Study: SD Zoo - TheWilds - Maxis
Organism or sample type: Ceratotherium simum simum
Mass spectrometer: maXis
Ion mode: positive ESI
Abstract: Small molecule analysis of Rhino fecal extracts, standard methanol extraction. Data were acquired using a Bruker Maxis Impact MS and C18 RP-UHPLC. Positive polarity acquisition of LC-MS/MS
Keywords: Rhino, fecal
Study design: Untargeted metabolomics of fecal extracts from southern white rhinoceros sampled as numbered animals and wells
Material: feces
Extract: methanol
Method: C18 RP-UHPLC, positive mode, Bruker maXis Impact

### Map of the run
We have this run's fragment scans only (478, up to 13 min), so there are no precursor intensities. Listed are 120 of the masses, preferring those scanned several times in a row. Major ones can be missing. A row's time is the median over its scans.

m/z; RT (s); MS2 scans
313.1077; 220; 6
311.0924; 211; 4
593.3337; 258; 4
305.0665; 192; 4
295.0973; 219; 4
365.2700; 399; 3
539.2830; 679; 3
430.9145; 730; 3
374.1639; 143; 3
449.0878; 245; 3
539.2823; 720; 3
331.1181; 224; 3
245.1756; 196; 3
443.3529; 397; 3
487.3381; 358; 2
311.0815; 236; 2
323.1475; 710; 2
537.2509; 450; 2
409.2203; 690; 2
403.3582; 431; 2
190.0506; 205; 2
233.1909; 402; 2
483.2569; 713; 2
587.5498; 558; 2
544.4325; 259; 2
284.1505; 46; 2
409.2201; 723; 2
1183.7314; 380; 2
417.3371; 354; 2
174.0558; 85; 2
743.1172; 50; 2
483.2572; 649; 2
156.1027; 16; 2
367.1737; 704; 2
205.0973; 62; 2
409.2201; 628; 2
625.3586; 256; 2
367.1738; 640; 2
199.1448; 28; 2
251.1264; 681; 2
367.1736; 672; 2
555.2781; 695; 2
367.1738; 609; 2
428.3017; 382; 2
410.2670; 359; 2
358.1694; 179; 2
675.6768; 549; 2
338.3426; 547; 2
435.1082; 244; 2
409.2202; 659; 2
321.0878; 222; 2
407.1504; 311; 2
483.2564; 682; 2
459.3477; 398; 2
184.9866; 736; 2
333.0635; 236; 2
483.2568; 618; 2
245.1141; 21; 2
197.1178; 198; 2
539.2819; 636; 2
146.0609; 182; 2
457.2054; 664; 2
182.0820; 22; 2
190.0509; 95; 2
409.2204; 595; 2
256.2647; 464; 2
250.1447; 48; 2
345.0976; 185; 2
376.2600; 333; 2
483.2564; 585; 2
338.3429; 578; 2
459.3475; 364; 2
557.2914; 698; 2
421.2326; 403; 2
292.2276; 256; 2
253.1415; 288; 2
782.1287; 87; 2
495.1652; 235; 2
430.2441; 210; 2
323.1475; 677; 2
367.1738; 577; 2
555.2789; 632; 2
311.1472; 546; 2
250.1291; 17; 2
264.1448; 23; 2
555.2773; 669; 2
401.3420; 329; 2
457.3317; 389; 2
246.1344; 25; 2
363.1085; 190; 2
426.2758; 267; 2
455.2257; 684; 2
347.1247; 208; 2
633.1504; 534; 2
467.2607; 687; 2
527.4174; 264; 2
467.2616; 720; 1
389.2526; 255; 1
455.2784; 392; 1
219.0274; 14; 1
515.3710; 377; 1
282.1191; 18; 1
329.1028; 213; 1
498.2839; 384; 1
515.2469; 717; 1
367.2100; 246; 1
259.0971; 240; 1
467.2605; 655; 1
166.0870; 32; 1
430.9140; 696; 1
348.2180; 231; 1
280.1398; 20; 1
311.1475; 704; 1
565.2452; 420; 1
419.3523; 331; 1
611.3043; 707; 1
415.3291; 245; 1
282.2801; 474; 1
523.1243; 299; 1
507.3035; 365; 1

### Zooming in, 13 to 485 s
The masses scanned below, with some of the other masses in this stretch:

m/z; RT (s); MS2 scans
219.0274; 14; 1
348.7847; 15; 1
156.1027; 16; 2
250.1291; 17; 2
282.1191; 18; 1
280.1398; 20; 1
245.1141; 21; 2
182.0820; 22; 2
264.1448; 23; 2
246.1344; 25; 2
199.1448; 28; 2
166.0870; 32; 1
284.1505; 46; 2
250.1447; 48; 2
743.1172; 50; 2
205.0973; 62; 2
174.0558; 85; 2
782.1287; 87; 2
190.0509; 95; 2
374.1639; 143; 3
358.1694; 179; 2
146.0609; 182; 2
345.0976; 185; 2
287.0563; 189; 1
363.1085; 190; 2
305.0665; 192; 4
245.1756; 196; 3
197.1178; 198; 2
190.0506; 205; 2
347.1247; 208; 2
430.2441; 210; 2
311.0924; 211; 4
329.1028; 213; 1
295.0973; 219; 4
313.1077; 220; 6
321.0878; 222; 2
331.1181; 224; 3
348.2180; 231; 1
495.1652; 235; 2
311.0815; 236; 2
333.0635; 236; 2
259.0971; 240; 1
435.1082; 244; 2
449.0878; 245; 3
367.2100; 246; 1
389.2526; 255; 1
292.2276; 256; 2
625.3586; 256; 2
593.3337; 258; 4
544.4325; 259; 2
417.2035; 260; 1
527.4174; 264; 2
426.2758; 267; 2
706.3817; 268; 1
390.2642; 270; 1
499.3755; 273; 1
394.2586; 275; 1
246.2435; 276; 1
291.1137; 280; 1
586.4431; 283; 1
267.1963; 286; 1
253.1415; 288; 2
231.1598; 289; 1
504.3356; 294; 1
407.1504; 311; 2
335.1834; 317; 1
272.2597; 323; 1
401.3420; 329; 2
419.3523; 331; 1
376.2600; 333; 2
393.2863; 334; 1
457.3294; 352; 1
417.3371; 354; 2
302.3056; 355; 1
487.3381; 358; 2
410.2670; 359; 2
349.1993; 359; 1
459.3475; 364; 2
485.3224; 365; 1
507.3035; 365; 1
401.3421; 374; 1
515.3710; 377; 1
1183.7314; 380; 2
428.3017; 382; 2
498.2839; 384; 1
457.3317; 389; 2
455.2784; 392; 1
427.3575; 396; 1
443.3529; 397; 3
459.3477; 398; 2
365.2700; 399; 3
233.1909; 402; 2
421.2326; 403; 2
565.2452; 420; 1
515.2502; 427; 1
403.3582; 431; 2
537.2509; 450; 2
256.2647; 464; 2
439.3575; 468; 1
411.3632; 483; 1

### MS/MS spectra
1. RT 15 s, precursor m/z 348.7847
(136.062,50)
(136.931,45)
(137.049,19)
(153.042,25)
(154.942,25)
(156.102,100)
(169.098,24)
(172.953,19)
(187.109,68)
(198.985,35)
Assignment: Unknown.

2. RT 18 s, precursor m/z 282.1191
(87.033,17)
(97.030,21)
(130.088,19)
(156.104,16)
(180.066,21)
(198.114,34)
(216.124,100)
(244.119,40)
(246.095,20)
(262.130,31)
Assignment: Best ion formula, uncertain: C10H20NO8+. A better scan would help confirm this.

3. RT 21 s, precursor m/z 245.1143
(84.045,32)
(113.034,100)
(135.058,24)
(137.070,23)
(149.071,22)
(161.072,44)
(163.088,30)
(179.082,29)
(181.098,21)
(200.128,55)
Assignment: C10H17N2O5+; most likely C10H16N2O5 as [M+H]+. No structure assigned.
Structure candidates for C10H16N2O5 [M+H]+, most likely first: CC(=O)c1nc(C(O)C(O)C(O)CO)cn1C, p=12% | CC(=O)c1nc(C(O)C(O)C(O)CO)c(C)[nH]1, p=8% | Palythine, COC1=C(NCC(=O)O)CC(O)(CO)CC1=N, p=5% | something else, p=75%
Annotated peaks: 181.098 = C9H13N2O2+ (loss of CH2O2 + H2O) | 179.082 = C9H11N2O2+ | 163.088 = C9H11N2O+ | 161.072 = C9H9N2O+ | 149.071 = C8H9N2O+ | 113.034 = C4H5N2O2+ | 84.045 = C4H6NO+

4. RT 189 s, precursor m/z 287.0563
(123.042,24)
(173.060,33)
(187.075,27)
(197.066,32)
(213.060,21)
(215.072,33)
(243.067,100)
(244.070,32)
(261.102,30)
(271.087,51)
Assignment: Best ion formula, uncertain: C15H11O6+. This ion alone may not settle the call. Much of the strong signal is not assigned to this ion.

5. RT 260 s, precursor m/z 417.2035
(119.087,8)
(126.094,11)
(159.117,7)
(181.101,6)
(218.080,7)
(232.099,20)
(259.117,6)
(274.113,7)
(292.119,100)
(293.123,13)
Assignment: Small ions: 159.117 C12H15+.

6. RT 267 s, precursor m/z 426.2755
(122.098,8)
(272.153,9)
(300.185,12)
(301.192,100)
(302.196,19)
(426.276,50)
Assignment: Best ion formula, uncertain: C25H36N3O3+.
Annotated peaks: 426.276 = C25H36N3O3+ precursor | 301.192 = C18H25N2O2+ | 300.185 = C18H24N2O2+• | 122.098 = C8H12N+

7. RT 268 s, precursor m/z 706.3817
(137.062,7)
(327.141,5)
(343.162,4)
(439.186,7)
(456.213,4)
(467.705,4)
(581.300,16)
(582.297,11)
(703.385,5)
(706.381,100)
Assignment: Best ion formula, uncertain: C36H53N5NaO8+. A better scan would help confirm this.
Annotated peaks: 706.381 = C36H53N5NaO8+ precursor | 327.141 = C23H19O2+ | 137.062 = C8H9O2+

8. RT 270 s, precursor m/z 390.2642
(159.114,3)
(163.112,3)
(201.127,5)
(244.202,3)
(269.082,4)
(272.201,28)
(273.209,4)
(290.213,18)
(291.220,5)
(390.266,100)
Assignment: Best ion formula, uncertain: C23H36NO4+.
Annotated peaks: 390.266 = C23H36NO4+ precursor | 291.220 = C18H29NO2+• | 290.213 = C18H28NO2+ | 273.209 = C15H29O4+ | 272.201 = C18H26NO+ | 201.127 = C14H17O+ | 163.112 = C11H15O+

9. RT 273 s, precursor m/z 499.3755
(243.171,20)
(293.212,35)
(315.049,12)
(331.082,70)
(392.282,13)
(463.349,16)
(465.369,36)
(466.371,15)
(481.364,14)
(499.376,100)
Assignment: Ion formula C27H51N2O6+; adduct and structure open. A better scan would help confirm this.

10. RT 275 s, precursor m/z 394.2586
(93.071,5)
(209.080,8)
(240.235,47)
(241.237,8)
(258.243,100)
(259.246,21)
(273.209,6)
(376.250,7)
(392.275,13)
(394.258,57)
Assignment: Formula candidates: C22H36NO5+, score 0.90. Assuming C22H36NO5+: fragment formulas: 376.250 C22H34NO4+, 273.209 C15H29O4+, 258.243 C15H32NO2+, 240.235 C15H30NO+, 93.071 C7H9+.

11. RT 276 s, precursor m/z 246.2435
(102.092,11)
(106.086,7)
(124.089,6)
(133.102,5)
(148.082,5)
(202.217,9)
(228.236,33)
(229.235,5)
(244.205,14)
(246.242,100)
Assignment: Ion formula C14H32NO2+; adduct and structure open. A better scan would help confirm this.

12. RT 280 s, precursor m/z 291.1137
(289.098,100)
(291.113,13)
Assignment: Best ion formula, uncertain: C18H15N2O2+.

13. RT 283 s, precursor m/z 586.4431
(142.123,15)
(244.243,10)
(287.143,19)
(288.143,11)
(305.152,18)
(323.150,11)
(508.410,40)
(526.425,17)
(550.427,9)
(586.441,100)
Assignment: Losses from the precursor: 2 H2O to 550.427, C2H4O2 to 526.425.

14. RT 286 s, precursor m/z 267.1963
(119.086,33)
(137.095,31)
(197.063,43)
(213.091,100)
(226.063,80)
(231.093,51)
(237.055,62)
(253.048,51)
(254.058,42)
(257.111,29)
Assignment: Best ion formula, uncertain: C16H27O3+. Much of the strong signal is not assigned to this ion.

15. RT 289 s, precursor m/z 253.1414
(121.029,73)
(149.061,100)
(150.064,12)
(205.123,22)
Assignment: Ion formula C12H22NaO4+; adduct and structure open. This ion alone may not settle the call.

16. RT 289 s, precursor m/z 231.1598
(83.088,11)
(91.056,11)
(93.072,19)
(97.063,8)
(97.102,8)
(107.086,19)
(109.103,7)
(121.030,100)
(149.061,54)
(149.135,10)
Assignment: Ion formula C12H23O4+; adduct and structure open. A better scan would help confirm this.

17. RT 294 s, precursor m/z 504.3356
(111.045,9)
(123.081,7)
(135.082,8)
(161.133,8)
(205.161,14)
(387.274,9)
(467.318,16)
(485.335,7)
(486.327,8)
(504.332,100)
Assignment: Best ion formula, uncertain: C29H46NO6+. A better scan would help confirm this.
Annotated peaks: 504.332 = C29H46NO6+ precursor | 486.327 = C29H44NO5+ (loss of H2O) | 387.274 = C21H39O6+ | 205.161 = C14H21O+ | 161.133 = C12H17+ | 135.082 = C9H11O+ | 123.081 = C8H11O+ | 111.045 = C6H7O2+

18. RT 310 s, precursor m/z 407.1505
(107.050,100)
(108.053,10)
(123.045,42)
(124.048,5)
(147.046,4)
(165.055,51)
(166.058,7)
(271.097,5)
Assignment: C24H23O6+; most likely C24H22O6 as [M+H]+. No structure assigned.
Annotated peaks: 271.097 = C16H15O4+ | 165.055 = C9H9O3+ | 147.046 = C9H7O2+ | 107.050 = C7H7O+

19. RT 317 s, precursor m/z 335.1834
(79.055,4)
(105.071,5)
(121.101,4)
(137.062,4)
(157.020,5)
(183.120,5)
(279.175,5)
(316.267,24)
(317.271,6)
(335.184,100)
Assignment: Best ion formula, uncertain: C17H28NaO5+. A better scan would help confirm this.

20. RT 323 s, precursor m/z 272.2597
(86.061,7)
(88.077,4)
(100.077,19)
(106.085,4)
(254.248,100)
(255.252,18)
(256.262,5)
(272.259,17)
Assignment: C16H34NO2+; most likely C16H33NO2 as [M+H]+. No structure assigned.
Structure candidates for C16H33NO2 [M+H]+, most likely first: CCCCCCCCCCCCN1CCOC(O)C1 (in silico), p=11% | something else, p=89%
Annotated peaks: 272.259 = C16H34NO2+ precursor | 254.248 = C16H32NO+ (loss of H2O) | 100.077 = C5H10NO+ | 86.061 = C4H8NO+

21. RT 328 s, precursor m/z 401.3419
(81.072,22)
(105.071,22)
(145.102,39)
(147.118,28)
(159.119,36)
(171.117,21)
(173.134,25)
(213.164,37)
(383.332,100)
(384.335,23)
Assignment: Likely 5beta-cholestane-3alpha,7alpha,12alpha,26-tetrol, CC(CO)CCCC(C)C1CCC2C3C(O)CC4CC(O)CCC4(C)C3CC(O)C12C or a close isomer (C27H48O4, [M+H-2H2O]+). Likely class: Steroids and steroid derivatives.
Structure candidates for C27H48O4 [M+H-2H2O]+, most likely first: 5beta-cholestane-3alpha,7alpha,12alpha,26-tetrol, CC(CO)CCCC(C)C1CCC2C3C(O)CC4CC(O)CCC4(C)C3CC(O)C12C, p=24% | something else, p=76%
Annotated peaks: 383.332 = C27H43O+ (loss of H2O) | 213.164 = C16H21+ | 173.134 = C13H17+ | 171.117 = C13H15+ | 147.118 = C11H15+ | 145.102 = C11H13+ | 105.071 = C8H9+

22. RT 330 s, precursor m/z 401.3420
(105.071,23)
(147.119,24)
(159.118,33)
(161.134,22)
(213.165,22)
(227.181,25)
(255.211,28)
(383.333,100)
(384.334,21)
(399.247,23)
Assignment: [M+H-2H2O]+, C27H48O4, CC(CO)CCCC(C)C1CCC2C3C(O)CC4CC(O)CCC4(C)C3CC(O)C12C, 5beta-Cholestane-3alpha,7alpha,12alpha,26-tetrol [level 2]. Belongs to Steroids and steroid derivatives.
Annotated peaks: 383.333 = C27H43O+ (loss of H2O) | 255.211 = C19H27+ | 227.181 = C17H23+ | 213.165 = C16H21+ | 161.134 = C12H17+ | 159.118 = C12H15+ | 147.119 = C11H15+ | 105.071 = C8H9+

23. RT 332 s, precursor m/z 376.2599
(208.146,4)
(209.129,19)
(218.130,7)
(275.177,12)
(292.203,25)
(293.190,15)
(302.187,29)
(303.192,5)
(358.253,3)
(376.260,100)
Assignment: Likely CC(C)(C)C(=O)Nc1cc(NC(=O)C(C)(C)C)cc(NC(=O)C(C)(C)C)c1 (C21H33N3O3, [M+H]+). Likely class: Benzene and substituted derivatives.
Structure candidates for C21H33N3O3 [M+H]+, most likely first: CC(C)(C)C(=O)Nc1cc(NC(=O)C(C)(C)C)cc(NC(=O)C(C)(C)C)c1, p=71% | something else, p=29%
Annotated peaks: 376.260 = C21H34N3O3+ precursor | 358.253 = C21H32N3O2+ (loss of H2O) | 302.187 = C17H24N3O2+ (loss of C4H10O) | 292.203 = C16H26N3O2+ (piece *Nc1cc(NC(=O)C(C)(C)C)cc(NC(=O)C(C)(C)C)c1) | 275.177 = C16H23N2O2+ (piece *c1cc(NC(=O)C(C)(C)C)cc(NC(=O)C(C)(C)C)c1) | 218.130 = C12H16N3O+ | 209.129 = C11H17N2O2+ | 208.146 = C11H18N3O+

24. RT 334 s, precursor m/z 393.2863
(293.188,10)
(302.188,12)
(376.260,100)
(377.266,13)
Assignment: Comes out with scan 23, and the two masses fit one molecule, C21H33N3O3, as [M+H]+ there and [M+NH4]+ here. Tentatively CC(C)(C)C(=O)Nc1cc(NC(=O)C(C)(C)C)cc(NC(=O)C(C)(C)C)c1 (C21H33N3O3, [M+NH4]+). Likely class: Benzene and substituted derivatives.
Structure candidates for C21H33N3O3 [M+NH4]+, most likely first: CC(C)(C)C(=O)Nc1cc(NC(=O)C(C)(C)C)cc(NC(=O)C(C)(C)C)c1, p=67% | N-[3,5-bis(2-methylbutanoylamino)phenyl]-2-methylbutanamide, CCC(C)C(=O)Nc1cc(NC(=O)C(C)CC)cc(NC(=O)C(C)CC)c1, p=5% | something else, p=28%
Annotated peaks: 376.260 = C21H34N3O3+ (loss of NH3) | 302.188 = C19H26O3+• | 293.188 = C16H25N2O3+

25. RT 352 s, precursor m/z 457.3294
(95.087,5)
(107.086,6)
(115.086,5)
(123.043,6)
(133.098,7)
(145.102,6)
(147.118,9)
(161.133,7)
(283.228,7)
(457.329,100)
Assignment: Small ions: 161.133 C12H17+, 147.118 C11H15+, 145.102 C11H13+, 107.086 C8H11+, 95.087 C7H11+.

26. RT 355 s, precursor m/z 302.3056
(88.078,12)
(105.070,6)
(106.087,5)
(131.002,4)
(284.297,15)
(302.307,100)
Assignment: C18H40NO2+; most likely C18H39NO2 as [M+H]+. No structure assigned.

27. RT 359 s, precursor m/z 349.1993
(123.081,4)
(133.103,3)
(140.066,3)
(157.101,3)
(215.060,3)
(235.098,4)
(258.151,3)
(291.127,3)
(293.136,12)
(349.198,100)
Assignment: Losses from the precursor: C4H8 to 293.136. Small ions: 133.103 C10H13+.

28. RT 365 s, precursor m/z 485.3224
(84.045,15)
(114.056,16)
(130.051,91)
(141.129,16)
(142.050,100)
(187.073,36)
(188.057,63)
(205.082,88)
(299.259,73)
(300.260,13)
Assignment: C25H45N2O7+; most likely C25H44N2O7 as [M+H]+. No structure assigned. Likely class: Carboxylic acids and derivatives.
Annotated peaks: 299.259 = C18H35O3+ | 205.082 = C7H13N2O5+ | 188.057 = C7H10NO5+ | 187.073 = C7H11N2O4+ | 142.050 = C6H8NO3+ | 141.129 = C9H17O+ | 130.051 = C5H8NO3+ | 114.056 = C5H8NO2+ | 84.045 = C4H6NO+

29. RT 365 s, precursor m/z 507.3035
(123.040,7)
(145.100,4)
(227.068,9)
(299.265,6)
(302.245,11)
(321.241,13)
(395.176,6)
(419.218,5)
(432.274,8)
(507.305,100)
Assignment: Comes out with scan 28, and the two masses fit one molecule, C25H44N2O7, as [M+H]+ there and [M+Na]+ here. So this ion is probably C25H44N2NaO7+.
Structure candidates for C25H44N2O7 [M+Na]+, most likely first: O=CCCCCCCCCCCCCCCCCC(=O)NC(CCC(=O)NCC(=O)O)C(=O)O, p=35% | something else, p=65%
Annotated peaks: 507.305 = C25H44N2NaO7+ precursor | 432.274 = C23H39NNaO5+ (loss of C2H5NO2) | 419.218 = C20H32N2NaO6+ (loss of C5H12O) | 302.245 = C18H33NNaO+

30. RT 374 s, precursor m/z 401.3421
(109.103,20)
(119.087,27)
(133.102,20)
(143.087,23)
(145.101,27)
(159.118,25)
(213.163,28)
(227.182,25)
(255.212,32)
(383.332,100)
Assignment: Ion formula C27H45O2+; adduct and structure open. Likely class: Steroids and steroid derivatives.
Annotated peaks: 383.332 = C27H43O+ (loss of H2O) | 255.212 = C19H27+ | 227.182 = C17H23+ | 159.118 = C12H15+ | 145.101 = C11H13+ | 143.087 = C11H11+ | 133.102 = C10H13+ | 119.087 = C9H11+

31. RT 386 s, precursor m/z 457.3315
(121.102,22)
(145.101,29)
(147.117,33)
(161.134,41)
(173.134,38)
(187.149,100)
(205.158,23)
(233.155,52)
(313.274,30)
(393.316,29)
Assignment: Level 3: related to the [M+H]+ ion of Platanic acid, CC(=O)C1CCC2(C(=O)O)CCC3(C)C(CCC4C5(C)CCC(O)C(C)(C)C5CCC43C)C12, with -H2 (-2.0157 Da). Likely C29H44O4, observed as [M+H]+. The formula is firmer than the structure.
Annotated peaks: 393.316 = C28H41O+ (loss of CH2O2 + H2O) | 233.155 = C15H21O2+ | 205.158 = C14H21O+ | 187.149 = C14H19+ | 173.134 = C13H17+ | 161.134 = C12H17+ | 147.117 = C11H15+ | 145.101 = C11H13+ | 121.102 = C9H13+

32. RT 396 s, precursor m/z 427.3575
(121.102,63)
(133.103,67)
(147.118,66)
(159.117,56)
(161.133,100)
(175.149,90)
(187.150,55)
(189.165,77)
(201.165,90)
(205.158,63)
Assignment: Ion formula C29H47O2+; adduct and structure open.
Annotated peaks: 201.165 = C15H21+ | 189.165 = C14H21+ | 187.150 = C14H19+ | 175.149 = C13H19+ | 161.133 = C12H17+ | 159.117 = C12H15+ | 147.118 = C11H15+ | 133.103 = C10H13+ | 121.102 = C9H13+

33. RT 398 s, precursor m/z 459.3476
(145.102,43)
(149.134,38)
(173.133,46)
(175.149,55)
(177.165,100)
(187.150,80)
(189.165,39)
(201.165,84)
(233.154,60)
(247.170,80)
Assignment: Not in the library, but it fragments like ilexgeninA (CC1CCC2(C(=O)O)CCC3(C)C(=CCC4C5(C)CCC(O)C(C)(C(=O)O)C5CCC43C)C2C1(C)O) offset by -43.9898 = -CO2. Ion C29H47O4+, neutral C29H46O4. The scaffold is a hypothesis.
Annotated peaks: 247.170 = C16H23O2+ | 201.165 = C15H21+ | 189.165 = C14H21+ | 187.150 = C14H19+ | 177.165 = C13H21+ | 175.149 = C13H19+ | 173.133 = C13H17+ | 149.134 = C11H17+ | 145.102 = C11H13+

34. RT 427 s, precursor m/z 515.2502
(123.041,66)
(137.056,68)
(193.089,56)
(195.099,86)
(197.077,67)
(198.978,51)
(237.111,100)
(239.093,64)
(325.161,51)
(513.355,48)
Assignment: Best ion formula, uncertain: C21H35N6O9+. This spectrum alone may not be enough to confirm it.
Annotated peaks: 197.077 = C5H13N2O6+ | 193.089 = C14H11N+• | 137.056 = C3H9N2O4+

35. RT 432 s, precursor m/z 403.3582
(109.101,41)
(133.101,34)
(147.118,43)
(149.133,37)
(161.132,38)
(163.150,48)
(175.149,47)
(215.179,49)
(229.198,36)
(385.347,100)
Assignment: Ion formula C27H47O2+; adduct and structure open. Likely class: Steroids and steroid derivatives.
Structure candidates for C27H48O3 [M+H-H2O]+, most likely first: CC(CO)CCCC(C)C1CCC2C3CCC4CC(O)CCC4(C)C3CC(O)C12C (in silico), p=12% | CC(CO)CCCC(C)C1CC(O)C2C3CCC4CC(O)CCC4(C)C3CCC12C, p=4% | CC(CO)CCCC(C)C1CCC2C3CC(O)C4CC(O)CCC4(C)C3CCC12C, p=3% | CC(CO)CCCC(C)C1C(O)CC2C3CCC4CC(O)CCC4(C)C3CCC21C, p=3% | something else, p=78%
Annotated peaks: 385.347 = C27H45O+ (loss of H2O) | 229.198 = C17H25+ | 215.179 = C16H23+ | 175.149 = C13H19+ | 163.150 = C12H19+ | 161.132 = C12H17+ | 149.133 = C11H17+ | 147.118 = C11H15+ | 133.101 = C10H13+ | 109.101 = C8H13+

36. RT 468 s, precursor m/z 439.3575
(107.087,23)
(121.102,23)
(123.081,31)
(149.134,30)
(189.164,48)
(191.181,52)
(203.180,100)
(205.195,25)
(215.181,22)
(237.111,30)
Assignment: Ion formula C30H47O2+; adduct and structure open. Likely class: Prenol lipids.
Annotated peaks: 215.181 = C16H23+ | 205.195 = C15H25+ | 203.180 = C15H23+ | 191.181 = C14H23+ | 189.164 = C14H21+ | 149.134 = C11H17+ | 123.081 = C8H11O+ | 121.102 = C9H13+ | 107.087 = C8H11+

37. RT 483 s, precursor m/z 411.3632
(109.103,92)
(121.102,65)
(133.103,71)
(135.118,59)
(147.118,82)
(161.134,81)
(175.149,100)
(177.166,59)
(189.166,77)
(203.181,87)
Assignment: C29H47O+; most likely C29H46O as [M+H]+. No structure assigned. Likely class: Prenol lipids.
Structure candidates for C29H46O [M+H]+, most likely first: CC1(C)CCC2CCC3(C)C(=CCC4C5(C)CCC(=O)C(C)(C)C5CCC43C)C2C1, p=29% | CC1CCC2(C)CCC3(C)C(=CCC4C5(C)CCC(=O)C(C)C5CCC43C)C2C1C, p=3% | something else, p=68%
Annotated peaks: 203.181 = C15H23+ | 189.166 = C14H21+ | 177.166 = C13H21+ | 175.149 = C13H19+ | 161.134 = C12H17+ | 147.118 = C11H15+ | 135.118 = C10H15+ | 121.102 = C9H13+ | 109.103 = C8H13+

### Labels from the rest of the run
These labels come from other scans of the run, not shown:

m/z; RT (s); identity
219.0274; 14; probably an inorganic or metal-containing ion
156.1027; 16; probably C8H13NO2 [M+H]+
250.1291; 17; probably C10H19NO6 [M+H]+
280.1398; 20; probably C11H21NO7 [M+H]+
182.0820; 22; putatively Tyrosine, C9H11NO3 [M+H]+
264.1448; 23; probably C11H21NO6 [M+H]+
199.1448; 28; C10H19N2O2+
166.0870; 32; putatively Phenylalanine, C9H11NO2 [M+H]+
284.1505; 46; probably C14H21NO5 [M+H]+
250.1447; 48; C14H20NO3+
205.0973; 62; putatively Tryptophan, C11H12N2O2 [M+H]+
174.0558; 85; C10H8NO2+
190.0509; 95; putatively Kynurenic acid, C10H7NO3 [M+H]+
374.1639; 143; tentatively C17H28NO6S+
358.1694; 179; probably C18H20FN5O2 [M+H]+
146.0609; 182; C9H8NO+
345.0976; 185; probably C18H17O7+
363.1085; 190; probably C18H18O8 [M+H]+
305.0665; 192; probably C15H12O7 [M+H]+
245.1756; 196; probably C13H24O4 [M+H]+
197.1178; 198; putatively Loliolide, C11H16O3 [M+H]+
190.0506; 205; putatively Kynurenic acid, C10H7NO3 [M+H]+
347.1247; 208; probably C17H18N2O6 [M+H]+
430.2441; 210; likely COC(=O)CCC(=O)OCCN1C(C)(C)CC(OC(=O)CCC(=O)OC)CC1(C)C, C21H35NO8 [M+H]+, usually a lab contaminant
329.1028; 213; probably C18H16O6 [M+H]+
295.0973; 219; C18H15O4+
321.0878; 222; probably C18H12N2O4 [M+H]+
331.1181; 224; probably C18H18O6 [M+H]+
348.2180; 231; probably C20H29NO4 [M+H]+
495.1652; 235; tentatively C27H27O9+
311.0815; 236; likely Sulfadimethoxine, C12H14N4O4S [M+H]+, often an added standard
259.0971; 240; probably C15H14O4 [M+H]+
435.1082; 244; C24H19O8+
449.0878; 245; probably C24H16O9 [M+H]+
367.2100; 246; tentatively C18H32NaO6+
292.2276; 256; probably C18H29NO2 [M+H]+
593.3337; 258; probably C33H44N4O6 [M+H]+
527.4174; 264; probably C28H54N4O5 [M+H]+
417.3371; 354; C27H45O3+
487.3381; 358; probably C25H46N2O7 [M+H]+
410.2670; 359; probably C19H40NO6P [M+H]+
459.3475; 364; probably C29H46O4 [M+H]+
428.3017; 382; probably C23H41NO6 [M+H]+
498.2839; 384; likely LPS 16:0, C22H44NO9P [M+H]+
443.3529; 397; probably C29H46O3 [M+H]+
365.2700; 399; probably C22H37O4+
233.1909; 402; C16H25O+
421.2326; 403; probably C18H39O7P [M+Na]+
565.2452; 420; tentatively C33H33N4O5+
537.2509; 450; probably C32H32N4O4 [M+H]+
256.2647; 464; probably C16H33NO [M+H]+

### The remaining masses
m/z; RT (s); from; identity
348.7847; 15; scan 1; unlabelled
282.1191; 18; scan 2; tentatively C10H20NO8+
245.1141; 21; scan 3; probably C10H16N2O5 [M+H]+
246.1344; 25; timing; probably [M+H-H2O]+ of the molecule that gives 264.1448 (C11H21NO6)
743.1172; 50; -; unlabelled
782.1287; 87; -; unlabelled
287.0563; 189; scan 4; tentatively C15H11O6+ (the spectrum may be mixed)
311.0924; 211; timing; probably [M+H-H2O]+ of the molecule that gives 329.1028 (C18H16O6)
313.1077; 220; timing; probably [M+H-H2O]+ of the molecule that gives 331.1181 (C18H18O6)
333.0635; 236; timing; probably [M+Na]+ of the molecule that gives 311.0815 (likely Sulfadimethoxine), often an added standard
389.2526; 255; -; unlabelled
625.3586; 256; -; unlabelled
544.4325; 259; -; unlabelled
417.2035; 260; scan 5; unlabelled
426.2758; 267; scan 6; tentatively C25H36N3O3+
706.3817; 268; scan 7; tentatively C36H53N5NaO8+
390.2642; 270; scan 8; tentatively C23H36NO4+
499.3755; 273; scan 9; probably C27H51N2O6+
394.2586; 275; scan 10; unlabelled
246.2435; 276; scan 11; probably C14H32NO2+
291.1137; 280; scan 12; tentatively C18H15N2O2+
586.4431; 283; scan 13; unlabelled
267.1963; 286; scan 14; tentatively C16H27O3+ (the spectrum may be mixed)
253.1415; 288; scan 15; probably C12H22NaO4+
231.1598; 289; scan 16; probably C12H23O4+
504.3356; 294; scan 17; tentatively C29H46NO6+
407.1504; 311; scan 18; probably C24H22O6 [M+H]+
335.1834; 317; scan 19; tentatively C17H28NaO5+
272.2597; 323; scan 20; probably C16H33NO2 [M+H]+
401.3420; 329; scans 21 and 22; likely 5beta-cholestane-3alpha,7alpha,12alpha,26-tetrol or an isomer, C27H48O4 [M+H-2H2O]+
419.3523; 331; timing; probably [M+H-H2O]+ of the molecule that gives 401.3420 (C27H48O4)
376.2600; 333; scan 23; likely CC(C)(C)C(=O)Nc1cc(NC(=O)C(C)(C)C)cc(NC(=O)C(C)(C)C)c1, C21H33N3O3 [M+H]+, usually a lab contaminant
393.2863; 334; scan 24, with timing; probably [M+NH4]+ of the molecule that gives 376.2600 (C21H33N3O3), usually a lab contaminant
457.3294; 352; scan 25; unlabelled
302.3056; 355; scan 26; probably C18H39NO2 [M+H]+
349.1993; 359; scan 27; unlabelled
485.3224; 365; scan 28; probably C25H44N2O7 [M+H]+
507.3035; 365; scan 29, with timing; probably [M+Na]+ of the molecule that gives 485.3224 (C25H44N2O7)
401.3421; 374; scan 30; C27H45O2+
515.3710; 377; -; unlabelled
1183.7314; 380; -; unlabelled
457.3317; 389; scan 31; probably C29H44O4 [M+H]+
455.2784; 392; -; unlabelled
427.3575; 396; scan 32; C29H47O2+
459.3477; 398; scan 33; C29H47O4+
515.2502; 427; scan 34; tentatively C21H35N6O9+
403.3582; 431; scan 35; C27H47O2+
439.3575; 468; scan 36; C30H47O2+
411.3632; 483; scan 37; probably C29H46O [M+H]+

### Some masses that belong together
- At 23 s, 2 masses probably come from one molecule, C11H21NO6: 264.1448 [M+H]+ and 246.1344 [M+H-H2O]+.
- At 213 s, 2 masses probably come from one molecule, C18H16O6: 329.1028 [M+H]+ and 311.0924 [M+H-H2O]+.
- At 224 s, 2 masses probably come from one molecule, C18H18O6: 331.1181 [M+H]+ and 313.1077 [M+H-H2O]+.
- At 236 s, 2 masses probably come from one molecule, likely Sulfadimethoxine (C12H14N4O4S), often an added standard: 311.0815 [M+H]+ and 333.0635 [M+Na]+.
- At 329 s, 2 masses probably come from one molecule, likely 5beta-cholestane-3alpha,7alpha,12alpha,26-tetrol or an isomer (C27H48O4): 401.3420 [M+H-2H2O]+ and 419.3523 [M+H-H2O]+.
- At 333 s, 2 masses probably come from one molecule, likely CC(C)(C)C(=O)Nc1cc(NC(=O)C(C)(C)C)cc(NC(=O)C(C)(C)C)c1 (C21H33N3O3), usually a lab contaminant: 376.2600 [M+H]+ and 393.2863 [M+NH4]+.
- At 365 s, 2 masses probably come from one molecule, C25H44N2O7: 485.3224 [M+H]+ and 507.3035 [M+Na]+.